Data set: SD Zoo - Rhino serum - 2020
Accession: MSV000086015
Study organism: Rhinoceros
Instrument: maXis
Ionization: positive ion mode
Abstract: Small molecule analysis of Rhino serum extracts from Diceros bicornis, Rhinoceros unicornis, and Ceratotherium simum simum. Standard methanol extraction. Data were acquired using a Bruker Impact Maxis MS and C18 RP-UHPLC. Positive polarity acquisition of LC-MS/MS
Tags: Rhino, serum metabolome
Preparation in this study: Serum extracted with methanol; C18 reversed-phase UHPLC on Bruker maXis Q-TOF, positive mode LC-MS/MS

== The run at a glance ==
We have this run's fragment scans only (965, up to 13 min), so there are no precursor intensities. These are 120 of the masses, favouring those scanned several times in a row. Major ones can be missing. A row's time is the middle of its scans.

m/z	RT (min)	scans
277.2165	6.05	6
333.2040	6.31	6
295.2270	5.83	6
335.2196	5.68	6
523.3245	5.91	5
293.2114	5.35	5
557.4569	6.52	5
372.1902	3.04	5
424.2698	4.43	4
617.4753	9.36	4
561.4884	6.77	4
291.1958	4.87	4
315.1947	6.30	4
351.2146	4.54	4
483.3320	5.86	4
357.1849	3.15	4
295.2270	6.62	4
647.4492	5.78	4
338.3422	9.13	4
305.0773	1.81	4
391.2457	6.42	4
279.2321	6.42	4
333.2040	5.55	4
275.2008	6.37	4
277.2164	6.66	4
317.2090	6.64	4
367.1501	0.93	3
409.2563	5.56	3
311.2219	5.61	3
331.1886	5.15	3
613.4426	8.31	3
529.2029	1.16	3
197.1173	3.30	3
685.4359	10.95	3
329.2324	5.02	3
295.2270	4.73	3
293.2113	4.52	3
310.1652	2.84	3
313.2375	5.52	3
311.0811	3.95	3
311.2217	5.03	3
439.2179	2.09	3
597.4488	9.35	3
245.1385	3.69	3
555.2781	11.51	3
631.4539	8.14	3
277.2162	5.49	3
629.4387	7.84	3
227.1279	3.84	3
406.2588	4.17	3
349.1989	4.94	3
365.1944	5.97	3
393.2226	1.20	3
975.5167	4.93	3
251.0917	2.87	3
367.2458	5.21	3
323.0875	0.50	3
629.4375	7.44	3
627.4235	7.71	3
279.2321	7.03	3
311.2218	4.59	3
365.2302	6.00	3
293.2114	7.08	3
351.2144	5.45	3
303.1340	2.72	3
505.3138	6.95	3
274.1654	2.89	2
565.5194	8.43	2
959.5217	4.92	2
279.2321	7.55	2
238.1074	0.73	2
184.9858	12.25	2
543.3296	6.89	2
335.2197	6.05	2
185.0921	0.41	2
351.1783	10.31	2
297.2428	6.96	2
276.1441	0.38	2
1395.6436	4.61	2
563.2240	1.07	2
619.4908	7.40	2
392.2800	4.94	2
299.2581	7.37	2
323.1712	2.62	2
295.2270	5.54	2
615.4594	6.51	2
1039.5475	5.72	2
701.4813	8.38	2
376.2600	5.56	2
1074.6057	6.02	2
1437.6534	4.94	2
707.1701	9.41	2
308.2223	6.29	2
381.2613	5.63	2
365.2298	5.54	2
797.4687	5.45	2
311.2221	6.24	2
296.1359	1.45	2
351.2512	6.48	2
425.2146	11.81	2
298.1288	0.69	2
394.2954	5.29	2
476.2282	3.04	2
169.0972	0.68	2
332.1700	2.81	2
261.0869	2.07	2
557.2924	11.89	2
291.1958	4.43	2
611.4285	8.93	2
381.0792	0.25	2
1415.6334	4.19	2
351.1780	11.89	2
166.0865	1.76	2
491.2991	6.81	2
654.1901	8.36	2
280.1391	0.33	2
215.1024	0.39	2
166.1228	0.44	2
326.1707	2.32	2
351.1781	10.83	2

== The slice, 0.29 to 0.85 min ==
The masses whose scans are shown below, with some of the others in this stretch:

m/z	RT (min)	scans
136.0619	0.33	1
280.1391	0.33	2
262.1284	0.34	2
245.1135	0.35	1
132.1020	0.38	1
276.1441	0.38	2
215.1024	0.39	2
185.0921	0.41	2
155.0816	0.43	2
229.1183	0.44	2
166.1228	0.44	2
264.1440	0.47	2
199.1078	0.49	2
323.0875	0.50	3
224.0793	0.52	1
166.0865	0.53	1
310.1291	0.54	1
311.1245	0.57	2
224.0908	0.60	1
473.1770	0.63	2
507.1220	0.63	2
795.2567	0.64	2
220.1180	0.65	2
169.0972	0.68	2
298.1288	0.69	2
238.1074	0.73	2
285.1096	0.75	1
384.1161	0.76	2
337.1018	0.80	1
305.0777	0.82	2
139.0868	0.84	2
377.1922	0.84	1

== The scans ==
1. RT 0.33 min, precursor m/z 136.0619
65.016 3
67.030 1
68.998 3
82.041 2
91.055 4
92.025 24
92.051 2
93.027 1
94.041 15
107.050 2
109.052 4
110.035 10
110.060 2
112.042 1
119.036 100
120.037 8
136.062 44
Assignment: Best ion formula, uncertain: C5H6N5+. The call may need more than this one scan.
Fragment ions:
  92.025: C4H2N3+ (loss of CH4N2)
  94.041: C4H4N3+ (loss of CH2N2)
  119.036: C5H3N4+ (loss of NH3)
  136.062: C5H6N5+ precursor

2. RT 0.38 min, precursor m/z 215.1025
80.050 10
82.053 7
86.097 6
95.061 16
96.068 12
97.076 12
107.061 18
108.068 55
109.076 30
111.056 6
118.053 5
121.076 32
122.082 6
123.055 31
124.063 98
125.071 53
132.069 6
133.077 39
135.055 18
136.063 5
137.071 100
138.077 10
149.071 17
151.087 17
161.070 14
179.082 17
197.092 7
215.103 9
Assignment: Likely formula C9H14N2O4 ([M+H]+, ion C9H15N2O4+).
Ranked candidates for C9H14N2O4 [M+H]+:
  1-(6-methylpyrazin-2-yl)butane-1,2,3,4-tetrol, Cc1cncc(C(O)C(O)C(O)CO)n1 0.21
  1-(5-methylpyrazin-2-yl)butane-1,2,3,4-tetrol, Cc1cnc(C(O)C(O)C(O)CO)cn1 0.11
  other 0.68
Fragment ions:
  80.050: C5H6N+
  86.097: C5H12N+
  95.061: C5H7N2+
  97.076: C5H9N2+
  107.061: C6H7N2+
  108.068: C6H8N2+•
  109.076: C6H9N2+
  111.056: C5H7N2O+
  121.076: C7H9N2+ (loss of C2H6O4)
  123.055: C6H7N2O+ (loss of C3H8O3)
  124.063: C6H8N2O+•
  125.071: C6H9N2O+ (loss of C3H6O3)
  133.077: C8H9N2+
  135.055: C7H7N2O+
  137.071: C7H9N2O+ (loss of C2H6O3)
  138.077: C4H12NO4+ (loss of C5H3N)
  149.071: C8H9N2O+
  151.087: C8H11N2O+ (loss of CH2O2 + H2O)
  179.082: C9H11N2O2+ (loss of 2 H2O)
  197.092: C9H13N2O3+ (loss of H2O)
  215.103: C9H15N2O4+ precursor

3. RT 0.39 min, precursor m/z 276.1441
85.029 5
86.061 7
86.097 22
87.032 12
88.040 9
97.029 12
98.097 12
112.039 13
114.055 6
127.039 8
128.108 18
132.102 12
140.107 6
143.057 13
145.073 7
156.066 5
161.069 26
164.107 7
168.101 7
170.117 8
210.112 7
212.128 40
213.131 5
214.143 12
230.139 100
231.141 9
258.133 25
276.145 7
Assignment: Composition C12H22NO6+; not identified further. Class: Carboxylic acids and derivatives.
Ranked candidates for C12H23NO7 [M+H-H2O]+:
  CC(C)CC(NCC(=O)C(O)C(O)C(O)CO)C(=O)O 0.18
  CC(C)CC(NC(C=O)C(O)C(O)C(O)CO)C(=O)O 0.16
  other 0.66
Fragment ions:
  85.029: C4H5O2+
  86.061: C4H8NO+
  86.097: C5H12N+
  88.040: C3H6NO2+
  97.029: C5H5O2+
  98.097: C6H12N+
  114.055: C5H8NO2+
  127.039: C6H7O3+
  128.108: C7H14NO+
  132.102: C6H14NO2+
  140.107: C8H14NO+
  156.066: C7H10NO3+
  164.107: C10H14NO+
  168.101: C9H14NO2+
  170.117: C9H16NO2+
  210.112: C11H16NO3+
  212.128: C11H18NO3+ (loss of CH2O2 + H2O)
  230.139: C11H20NO4+ (loss of CH2O2)
  276.145: C12H22NO6+ precursor

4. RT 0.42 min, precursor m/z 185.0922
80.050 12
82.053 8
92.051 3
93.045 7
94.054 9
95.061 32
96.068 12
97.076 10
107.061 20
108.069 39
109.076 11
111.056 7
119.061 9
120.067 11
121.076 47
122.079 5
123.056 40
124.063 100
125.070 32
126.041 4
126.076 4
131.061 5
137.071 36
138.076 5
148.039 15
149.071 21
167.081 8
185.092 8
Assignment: Likely formula C8H12N2O3 ([M+H]+, ion C8H13N2O3+).
Ranked candidates for C8H12N2O3 [M+H]+:
  Cc1nccnc1C(O)C(O)CO (in silico) 0.17
  3-[3-(hydroxymethyl)pyrazin-2-yl]propane-1,2-diol, OCc1nccnc1CC(O)CO 0.04
  other 0.79
Fragment ions:
  80.050: C5H6N+
  93.045: C5H5N2+ (loss of C3H8O3)
  95.061: C5H7N2+ (loss of C3H6O3)
  97.076: C5H9N2+ (loss of C3H4O3)
  107.061: C6H7N2+ (loss of C2H6O3)
  108.069: C6H8N2+•
  109.076: C6H9N2+ (loss of C2H4O3)
  111.056: C5H7N2O+ (loss of C3H6O2)
  119.061: C7H7N2+
  121.076: C7H9N2+ (loss of CH2O2 + H2O)
  123.056: C6H7N2O+ (loss of C2H6O2)
  124.063: C6H8N2O+•
  125.070: C6H9N2O+ (loss of C2H4O2)
  131.061: C8H7N2+ (loss of 3 H2O)
  137.071: C7H9N2O+ (loss of CH4O2)
  149.071: C8H9N2O+ (loss of 2 H2O)
  167.081: C8H11N2O2+ (loss of H2O)
  185.092: C8H13N2O3+ precursor

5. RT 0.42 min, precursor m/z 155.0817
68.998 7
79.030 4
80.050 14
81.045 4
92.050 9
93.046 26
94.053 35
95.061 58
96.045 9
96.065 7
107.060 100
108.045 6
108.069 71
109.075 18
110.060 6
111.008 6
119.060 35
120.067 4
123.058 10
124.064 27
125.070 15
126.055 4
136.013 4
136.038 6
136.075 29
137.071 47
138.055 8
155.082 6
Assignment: Likely formula C7H10N2O2 ([M+H]+, ion C7H11N2O2+).
Fragment ions:
  68.998: C3HO2+ (loss of C4H10N2)
  80.050: C5H6N+ (loss of C2H5NO2)
  81.045: C4H5N2+ (loss of C3H6O2)
  92.050: C6H6N+ (loss of CH5NO2)
  93.046: C5H5N2+ (loss of C2H6O2)
  94.053: C5H6N2+•
  95.061: C5H7N2+ (loss of C2H4O2)
  96.045: C5H6NO+ (loss of C2H5NO)
  107.060: C6H7N2+ (loss of CH4O2)
  108.045: C6H6NO+ (loss of CH5NO)
  108.069: C6H8N2+•
  110.060: C6H8NO+ (loss of CH3NO)
  119.060: C7H7N2+ (loss of 2 H2O)
  124.064: C6H8N2O+•
  126.055: C6H8NO2+ (loss of CH3N)
  137.071: C7H9N2O+ (loss of H2O)
  138.055: C7H8NO2+ (loss of NH3)
  155.082: C7H11N2O2+ precursor

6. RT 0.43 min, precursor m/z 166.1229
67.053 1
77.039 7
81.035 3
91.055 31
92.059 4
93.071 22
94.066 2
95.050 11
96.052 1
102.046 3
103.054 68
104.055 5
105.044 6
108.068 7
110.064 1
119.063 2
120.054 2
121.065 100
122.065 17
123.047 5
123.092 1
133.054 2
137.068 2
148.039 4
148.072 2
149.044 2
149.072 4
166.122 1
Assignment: Composition C10H16NO+; not identified further.
Fragment ions:
  77.039: C6H5+ (loss of C4H11NO)
  91.055: C7H7+ (loss of C3H9NO)
  93.071: C7H9+ (loss of C3H7NO)
  95.050: C6H7O+ (loss of C4H9N)
  103.054: C8H7+
  121.065: C8H9O+ (loss of C2H7N)
  166.122: C10H16NO+ precursor

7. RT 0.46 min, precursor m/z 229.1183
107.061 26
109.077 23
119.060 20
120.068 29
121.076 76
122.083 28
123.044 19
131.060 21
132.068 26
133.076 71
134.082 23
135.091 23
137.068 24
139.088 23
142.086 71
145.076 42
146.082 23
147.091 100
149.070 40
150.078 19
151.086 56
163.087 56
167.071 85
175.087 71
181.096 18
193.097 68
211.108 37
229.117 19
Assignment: Likely formula C10H16N2O4 ([M+H]+, ion C10H17N2O4+).
Fragment ions:
  107.061: C6H7N2+
  109.077: C6H9N2+
  120.068: C7H8N2+•
  121.076: C7H9N2+
  123.044: C7H7O2+
  131.060: C8H7N2+
  132.068: C8H8N2+•
  133.076: C8H9N2+
  135.091: C8H11N2+ (loss of C2H6O4)
  139.088: C7H11N2O+ (loss of C3H6O3)
  142.086: C7H12NO2+ (loss of C3H5NO2)
  145.076: C9H9N2+
  146.082: C6H12NO3+ (loss of C4H5NO)
  147.091: C9H11N2+
  150.078: C8H10N2O+•
  163.087: C9H11N2O+
  167.071: C9H11O3+ (loss of CH6N2O)
  175.087: C10H11N2O+ (loss of 3 H2O)
  193.097: C10H13N2O2+ (loss of 2 H2O)
  211.108: C10H15N2O3+ (loss of H2O)
  229.117: C10H17N2O4+ precursor

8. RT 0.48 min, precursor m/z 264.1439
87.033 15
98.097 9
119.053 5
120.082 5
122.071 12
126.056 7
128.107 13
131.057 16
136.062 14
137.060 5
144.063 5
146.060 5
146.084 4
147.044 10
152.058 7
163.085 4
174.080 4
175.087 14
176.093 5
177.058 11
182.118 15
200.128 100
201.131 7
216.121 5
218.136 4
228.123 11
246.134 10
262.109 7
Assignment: Likely formula C11H21NO6 ([M+H]+, ion C11H22NO6+). A better scan would help confirm this.
Ranked candidates for C11H21NO6 [M+H]+:
  CC(C)CC(NCC(=O)C(O)C(O)CO)C(=O)O 0.17
  CC(C)CC(NCC1(O)OCC(O)C1O)C(=O)O (in silico) 0.15
  other 0.68
Fragment ions:
  98.097: C6H12N+
  126.056: C6H8NO2+
  128.107: C7H14NO+
  137.060: C8H9O2+
  146.060: C9H8NO+
  147.044: C9H7O2+
  182.118: C10H16NO2+
  200.128: C10H18NO3+ (loss of CH2O2 + H2O)
  228.123: C11H18NO4+ (loss of 2 H2O)
  246.134: C11H20NO5+ (loss of H2O)

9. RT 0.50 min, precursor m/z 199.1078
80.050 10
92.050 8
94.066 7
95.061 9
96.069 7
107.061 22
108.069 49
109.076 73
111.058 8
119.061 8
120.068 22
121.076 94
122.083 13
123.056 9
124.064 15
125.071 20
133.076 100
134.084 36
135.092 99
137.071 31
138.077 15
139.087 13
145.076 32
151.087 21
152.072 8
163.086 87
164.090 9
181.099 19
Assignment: Likely formula C9H14N2O3 ([M+H]+, ion C9H15N2O3+).
Ranked candidates for C9H14N2O3 [M+H]+:
  2-Methyl-3-(2',3',4'-trihydroxybutyl)pyrazine, Cc1nccnc1CC(O)C(O)CO 0.36
  4-(6-methylpyrazin-2-yl)butane-1,2,3-triol, Cc1cncc(CC(O)C(O)CO)n1 0.17
  other 0.47
Fragment ions:
  80.050: C5H6N+
  92.050: C6H6N+
  94.066: C6H8N+
  95.061: C5H7N2+
  107.061: C6H7N2+ (loss of C3H8O3)
  108.069: C6H8N2+•
  109.076: C6H9N2+ (loss of C3H6O3)
  119.061: C7H7N2+
  120.068: C7H8N2+•
  121.076: C7H9N2+ (loss of C2H6O3)
  122.083: C7H10N2+•
  123.056: C6H7N2O+ (loss of C3H8O2)
  124.064: C6H8N2O+•
  125.071: C6H9N2O+ (loss of C3H6O2)
  133.076: C8H9N2+
  134.084: C8H10N2+•
  135.092: C8H11N2+ (loss of CH2O2 + H2O)
  137.071: C7H9N2O+ (loss of C2H6O2)
  139.087: C7H11N2O+ (loss of C2H4O2)
  145.076: C9H9N2+ (loss of 3 H2O)
  151.087: C8H11N2O+ (loss of CH4O2)
  152.072: C8H10NO2+ (loss of CH5NO)
  163.086: C9H11N2O+ (loss of 2 H2O)
  181.099: C9H13N2O2+ (loss of H2O)

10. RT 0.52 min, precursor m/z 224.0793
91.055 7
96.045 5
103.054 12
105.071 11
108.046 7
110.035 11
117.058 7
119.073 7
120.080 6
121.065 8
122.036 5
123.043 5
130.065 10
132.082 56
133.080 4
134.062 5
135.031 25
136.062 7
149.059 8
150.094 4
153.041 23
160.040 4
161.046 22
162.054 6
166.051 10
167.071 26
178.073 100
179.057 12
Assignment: Neutral losses: CH3NO to 179.057. Fragments with one fitting formula: 167.071 C9H11O3+, 136.062 C5H6N5+, 121.065 C8H9O+, 110.035 C4H4N3O+, 105.071 C8H9+, 103.054 C8H7+, 91.055 C7H7+.

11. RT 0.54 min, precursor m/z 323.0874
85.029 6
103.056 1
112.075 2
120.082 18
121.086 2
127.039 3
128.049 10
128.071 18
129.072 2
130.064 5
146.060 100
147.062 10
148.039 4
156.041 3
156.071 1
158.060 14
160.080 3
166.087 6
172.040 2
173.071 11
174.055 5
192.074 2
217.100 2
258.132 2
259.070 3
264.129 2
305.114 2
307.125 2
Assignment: Ranked ion formulas (unconfirmed): C14H15N2O7+ 0.72. The first would be C14H14N2O7 as [M+H]+. Assuming C14H15N2O7+: assigned product ions: 174.055 C10H8NO2+, 173.071 C10H9N2O+, 166.087 C9H12NO2+, 158.060 C10H8NO+, 146.060 C9H8NO+, 128.071 C6H10NO2+, 128.049 C9H6N+, 120.082 C8H10N+, 85.029 C4H5O2+.

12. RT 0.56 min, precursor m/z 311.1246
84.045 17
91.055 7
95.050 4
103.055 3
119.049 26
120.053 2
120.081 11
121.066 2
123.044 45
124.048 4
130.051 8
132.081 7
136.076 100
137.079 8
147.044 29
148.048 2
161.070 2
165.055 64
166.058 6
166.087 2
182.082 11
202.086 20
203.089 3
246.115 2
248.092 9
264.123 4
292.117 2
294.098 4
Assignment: Level 2: Glutamyltyrosine | C14H18N2O6 | [M+H]+ | NC(CCC(=O)NC(Cc1ccc(O)cc1)C(=O)O)C(=O)O.
Fragment ions:
  84.045: C4H6NO+
  91.055: C7H7+ benzyl/tropylium
  95.050: C6H7O+ from *c1ccc(O)cc1
  119.049: C8H7O+
  123.044: C7H7O2+
  130.051: C5H8NO3+ from *C(=O)CCC(N)C(=O)O
  136.076: C8H10NO+ tyrosine immonium
  147.044: C9H7O2+
  165.055: C9H9O3+ from *C(Cc1ccc(O)cc1)C(=O)O
  182.082: C9H12NO3+ from *NC(Cc1ccc(O)cc1)C(=O)O
  202.086: C12H12NO2+
  248.092: C13H14NO4+ (loss of CH5NO2)
  294.098: C14H16NO6+ (loss of NH3)

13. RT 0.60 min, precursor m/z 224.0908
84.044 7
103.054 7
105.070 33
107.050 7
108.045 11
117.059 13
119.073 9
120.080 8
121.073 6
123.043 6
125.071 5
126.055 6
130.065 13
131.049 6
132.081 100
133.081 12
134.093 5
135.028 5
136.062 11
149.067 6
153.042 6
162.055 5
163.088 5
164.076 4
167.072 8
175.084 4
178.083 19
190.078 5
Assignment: [M+H]+ of C11H13NO4; best candidate, uncertain: 2-(carboxymethylamino)-3-phenylpropanoic acid, O=C(O)CNC(Cc1ccccc1)C(=O)O.
Ranked candidates for C11H13NO4 [M+H]+:
  2-(carboxymethylamino)-3-phenylpropanoic acid, O=C(O)CNC(Cc1ccccc1)C(=O)O 0.57
  other 0.43
Fragment ions:
  84.044: C4H6NO+
  103.054: C8H7+
  105.070: C8H9+
  107.050: C7H7O+
  108.045: C6H6NO+
  123.043: C7H7O2+
  126.055: C6H8NO2+ (loss of C5H6O2)
  130.065: C9H8N+ (loss of C2H6O4)
  131.049: C9H7O+ (loss of C2H7NO3)
  132.081: C9H10N+ (loss of C2H4O4)
  136.062: C4H10NO4+ (loss of C7H4)
  162.055: C9H8NO2+ (loss of C2H6O2)

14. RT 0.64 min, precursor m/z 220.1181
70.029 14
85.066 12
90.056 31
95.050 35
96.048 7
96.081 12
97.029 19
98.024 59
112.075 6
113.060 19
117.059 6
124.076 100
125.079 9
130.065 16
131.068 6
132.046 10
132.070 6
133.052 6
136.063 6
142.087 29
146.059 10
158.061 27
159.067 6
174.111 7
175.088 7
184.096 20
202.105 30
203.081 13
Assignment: Best structure, with high confidence: pantothenic acid, CC(C)(CO)C(O)C(=O)NCCC(=O)O (C9H17NO5, [M+H]+).
Ranked candidates for C9H17NO5 [M+H]+:
  pantothenic acid, CC(C)(CO)C(O)C(=O)NCCC(=O)O 0.90
  other 0.10
Fragment ions:
  70.029: C3H4NO+
  85.066: C5H9O+
  90.056: C3H8NO2+
  95.050: C6H7O+
  96.081: C6H10N+
  97.029: C5H5O2+
  98.024: C4H4NO2+
  112.075: C6H10NO+
  113.060: C6H9O2+
  124.076: C7H10NO+
  130.065: C9H8N+
  142.087: C7H12NO2+ (loss of C2H6O3)

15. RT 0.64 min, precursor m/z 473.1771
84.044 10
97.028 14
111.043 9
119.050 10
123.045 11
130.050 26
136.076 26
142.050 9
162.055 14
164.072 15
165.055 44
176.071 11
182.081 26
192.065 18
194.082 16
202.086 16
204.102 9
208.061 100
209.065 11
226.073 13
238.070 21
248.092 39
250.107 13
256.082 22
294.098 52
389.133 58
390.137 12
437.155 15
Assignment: Likely formula C20H28N2O11 ([M+H]+, ion C20H29N2O11+).
Ranked candidates for C20H28N2O11 [M+H]+:
  O=C(CCC(NCC(=O)C(O)C(O)C(O)CO)C(=O)O)NC(Cc1ccc(O)cc1)C(=O)O (in silico) 0.12
  other 0.88
Fragment ions:
  84.044: C4H6NO+
  97.028: C5H5O2+
  111.043: C6H7O2+
  119.050: C8H7O+
  123.045: C7H7O2+
  130.050: C5H8NO3+
  136.076: C8H10NO+
  142.050: C6H8NO3+
  162.055: C9H8NO2+
  164.072: C9H10NO2+
  165.055: C9H9O3+
  176.071: C10H10NO2+
  182.081: C9H12NO3+
  194.082: C10H12NO3+
  202.086: C12H12NO2+
  204.102: C12H14NO2+
  208.061: C10H10NO4+
  248.092: C13H14NO4+
  256.082: C11H14NO6+
  294.098: C14H16NO6+
  389.133: C16H23NO10+•

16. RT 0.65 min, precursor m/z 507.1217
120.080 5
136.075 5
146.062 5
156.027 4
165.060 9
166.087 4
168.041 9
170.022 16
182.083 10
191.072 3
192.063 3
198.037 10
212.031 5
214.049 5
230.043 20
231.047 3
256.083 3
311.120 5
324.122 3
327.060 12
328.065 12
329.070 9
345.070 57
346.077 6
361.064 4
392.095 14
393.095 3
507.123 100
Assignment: Neutral losses: C6H10O5 to 345.070, C6H12O6 to 327.060. Fragments with one fitting formula: 168.041 C6H6N3O3+, 166.087 C9H12NO2+.

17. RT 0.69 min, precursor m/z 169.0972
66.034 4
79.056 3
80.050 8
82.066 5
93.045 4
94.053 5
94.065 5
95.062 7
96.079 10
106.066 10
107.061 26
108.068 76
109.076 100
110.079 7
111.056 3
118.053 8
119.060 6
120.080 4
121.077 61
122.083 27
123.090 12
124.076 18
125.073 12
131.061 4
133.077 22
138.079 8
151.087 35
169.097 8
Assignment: Likely formula C8H12N2O2 ([M+H]+, ion C8H13N2O2+). Class: Diazines.
Ranked candidates for C8H12N2O2 [M+H]+:
  2-[5-(2-hydroxyethyl)pyrazin-2-yl]ethanol, OCCc1cnc(CCO)cn1 0.23
  2-[6-(2-hydroxyethyl)pyrazin-2-yl]ethanol, OCCc1cncc(CCO)n1 0.15
  2-[3-(2-hydroxyethyl)pyrazin-2-yl]ethanol, OCCc1nccnc1CCO 0.04
  other 0.58
Fragment ions:
  66.034: C4H4N+
  80.050: C5H6N+ (loss of C3H7NO2)
  82.066: C5H8N+ (loss of C3H5NO2)
  94.065: C6H8N+ (loss of C2H5NO2)
  95.062: C5H7N2+ (loss of C3H6O2)
  106.066: C7H8N+ (loss of CH5NO2)
  107.061: C6H7N2+ (loss of C2H6O2)
  108.068: C6H8N2+•
  109.076: C6H9N2+ (loss of C2H4O2)
  119.060: C7H7N2+
  121.077: C7H9N2+ (loss of CH4O2)
  124.076: C7H10NO+ (loss of CH3NO)
  133.077: C8H9N2+ (loss of 2 H2O)
  151.087: C8H11N2O+ (loss of H2O)
  169.097: C8H13N2O2+ precursor

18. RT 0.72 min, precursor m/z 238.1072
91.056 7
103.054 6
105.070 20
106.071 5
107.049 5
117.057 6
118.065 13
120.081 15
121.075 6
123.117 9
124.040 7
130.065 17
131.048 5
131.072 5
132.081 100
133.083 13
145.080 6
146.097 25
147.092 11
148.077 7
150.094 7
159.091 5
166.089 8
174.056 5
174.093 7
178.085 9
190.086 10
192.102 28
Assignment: Likely formula C12H15NO4 ([M+H]+, ion C12H16NO4+). A better scan would help confirm this.
Ranked candidates for C12H15NO4 [M+H]+:
  1-carboxyethylphenylalanine, CC(NC(Cc1ccccc1)C(=O)O)C(=O)O 0.05
  N-lactoyl-phenylalanine, CC(O)C(=O)NC(Cc1ccccc1)C(=O)O 0.05
  other 0.90
Fragment ions:
  103.054: C8H7+
  105.070: C8H9+
  107.049: C7H7O+
  118.065: C8H8N+
  120.081: C8H10N+
  123.117: C9H15+
  124.040: C6H6NO2+
  130.065: C9H8N+
  132.081: C9H10N+
  146.097: C10H12N+ (loss of C2H4O4)
  148.077: C9H10NO+ (loss of C3H6O3)
  174.056: C10H8NO2+
  190.086: C11H12NO2+ (loss of CH4O2)
  192.102: C11H14NO2+ (loss of CH2O2)

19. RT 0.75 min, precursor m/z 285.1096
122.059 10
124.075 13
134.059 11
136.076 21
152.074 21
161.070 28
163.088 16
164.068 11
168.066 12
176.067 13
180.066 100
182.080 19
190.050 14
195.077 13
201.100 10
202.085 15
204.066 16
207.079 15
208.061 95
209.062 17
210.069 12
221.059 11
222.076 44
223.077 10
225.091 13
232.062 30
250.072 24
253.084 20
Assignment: Neutral losses: CH4O to 253.084, H2O + NH3 to 250.072. Fragments with one fitting formula: 168.066 C8H10NO3+, 136.076 C8H10NO+. Commonly read as 136.076 (tyrosine immonium), though other structures fit.

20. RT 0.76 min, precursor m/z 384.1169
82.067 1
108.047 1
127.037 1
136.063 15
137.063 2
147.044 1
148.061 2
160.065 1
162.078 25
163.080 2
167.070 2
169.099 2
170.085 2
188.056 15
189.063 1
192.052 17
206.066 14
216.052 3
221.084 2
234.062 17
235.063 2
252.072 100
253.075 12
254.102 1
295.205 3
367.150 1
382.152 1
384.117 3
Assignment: Best structure, with high confidence: S-N6-succinyladenosine, O=C(O)CC(Nc1ncnc2c1ncn2C1OC(CO)C(O)C1O)C(=O)O (C14H17N5O8, [M+H]+).
Ranked candidates for C14H17N5O8 [M+H]+:
  S-N6-succinyladenosine, O=C(O)CC(Nc1ncnc2c1ncn2C1OC(CO)C(O)C1O)C(=O)O 0.94
  other 0.06
Fragment ions:
  136.063: C5H6N5+ protonated adenine
  162.078: C7H8N5+
  192.052: C7H6N5O2+
  206.066: C7H12NO6+
  384.117: C14H18N5O8+ precursor

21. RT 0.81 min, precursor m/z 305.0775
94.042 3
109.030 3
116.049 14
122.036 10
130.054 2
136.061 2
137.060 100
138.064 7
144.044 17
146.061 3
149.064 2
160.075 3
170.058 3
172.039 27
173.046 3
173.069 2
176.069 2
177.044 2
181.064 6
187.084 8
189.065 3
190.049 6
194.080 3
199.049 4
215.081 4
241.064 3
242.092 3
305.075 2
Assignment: Fragments with one fitting formula: 144.044 C9H6NO+. Ranked ion formulas (unconfirmed): C14H13N2O6+ 0.24.

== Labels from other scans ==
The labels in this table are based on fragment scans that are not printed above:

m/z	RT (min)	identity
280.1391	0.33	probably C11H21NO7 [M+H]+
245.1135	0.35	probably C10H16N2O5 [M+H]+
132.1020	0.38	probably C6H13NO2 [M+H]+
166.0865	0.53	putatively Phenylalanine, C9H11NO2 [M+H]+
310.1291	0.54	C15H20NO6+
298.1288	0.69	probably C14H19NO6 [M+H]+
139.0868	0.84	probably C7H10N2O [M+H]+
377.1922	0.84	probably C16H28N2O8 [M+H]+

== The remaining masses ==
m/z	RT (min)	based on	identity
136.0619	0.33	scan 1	tentatively C5H6N5+
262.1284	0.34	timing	probably [M+H-H2O]+ of the molecule that gives 280.1391 (C11H21NO7)
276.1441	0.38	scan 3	C12H22NO6+
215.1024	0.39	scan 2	probably C9H14N2O4 [M+H]+
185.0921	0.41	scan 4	probably C8H12N2O3 [M+H]+
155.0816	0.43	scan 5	probably C7H10N2O2 [M+H]+
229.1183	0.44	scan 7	probably C10H16N2O4 [M+H]+
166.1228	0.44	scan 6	C10H16NO+
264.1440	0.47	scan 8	probably C11H21NO6 [M+H]+
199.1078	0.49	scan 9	probably C9H14N2O3 [M+H]+
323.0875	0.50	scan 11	not assigned
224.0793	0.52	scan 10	not assigned
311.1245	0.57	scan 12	putatively Glutamyltyrosine, C14H18N2O6 [M+H]+
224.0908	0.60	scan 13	tentatively 2-(carboxymethylamino)-3-phenylpropanoic acid, C11H13NO4 [M+H]+
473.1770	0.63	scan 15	probably C20H28N2O11 [M+H]+
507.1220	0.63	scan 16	not assigned
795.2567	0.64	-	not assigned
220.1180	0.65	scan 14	pantothenic acid, C9H17NO5 [M+H]+
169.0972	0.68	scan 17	probably C8H12N2O2 [M+H]+
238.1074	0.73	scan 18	probably C12H15NO4 [M+H]+
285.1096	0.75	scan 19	not assigned
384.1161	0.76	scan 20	S-N6-succinyladenosine, C14H17N5O8 [M+H]+
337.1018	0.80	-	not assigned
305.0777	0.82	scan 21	not assigned

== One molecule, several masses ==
- At 0.33 min, 2 masses probably come from one molecule, C11H21NO7: 280.1391 [M+H]+ and 262.1284 [M+H-H2O]+.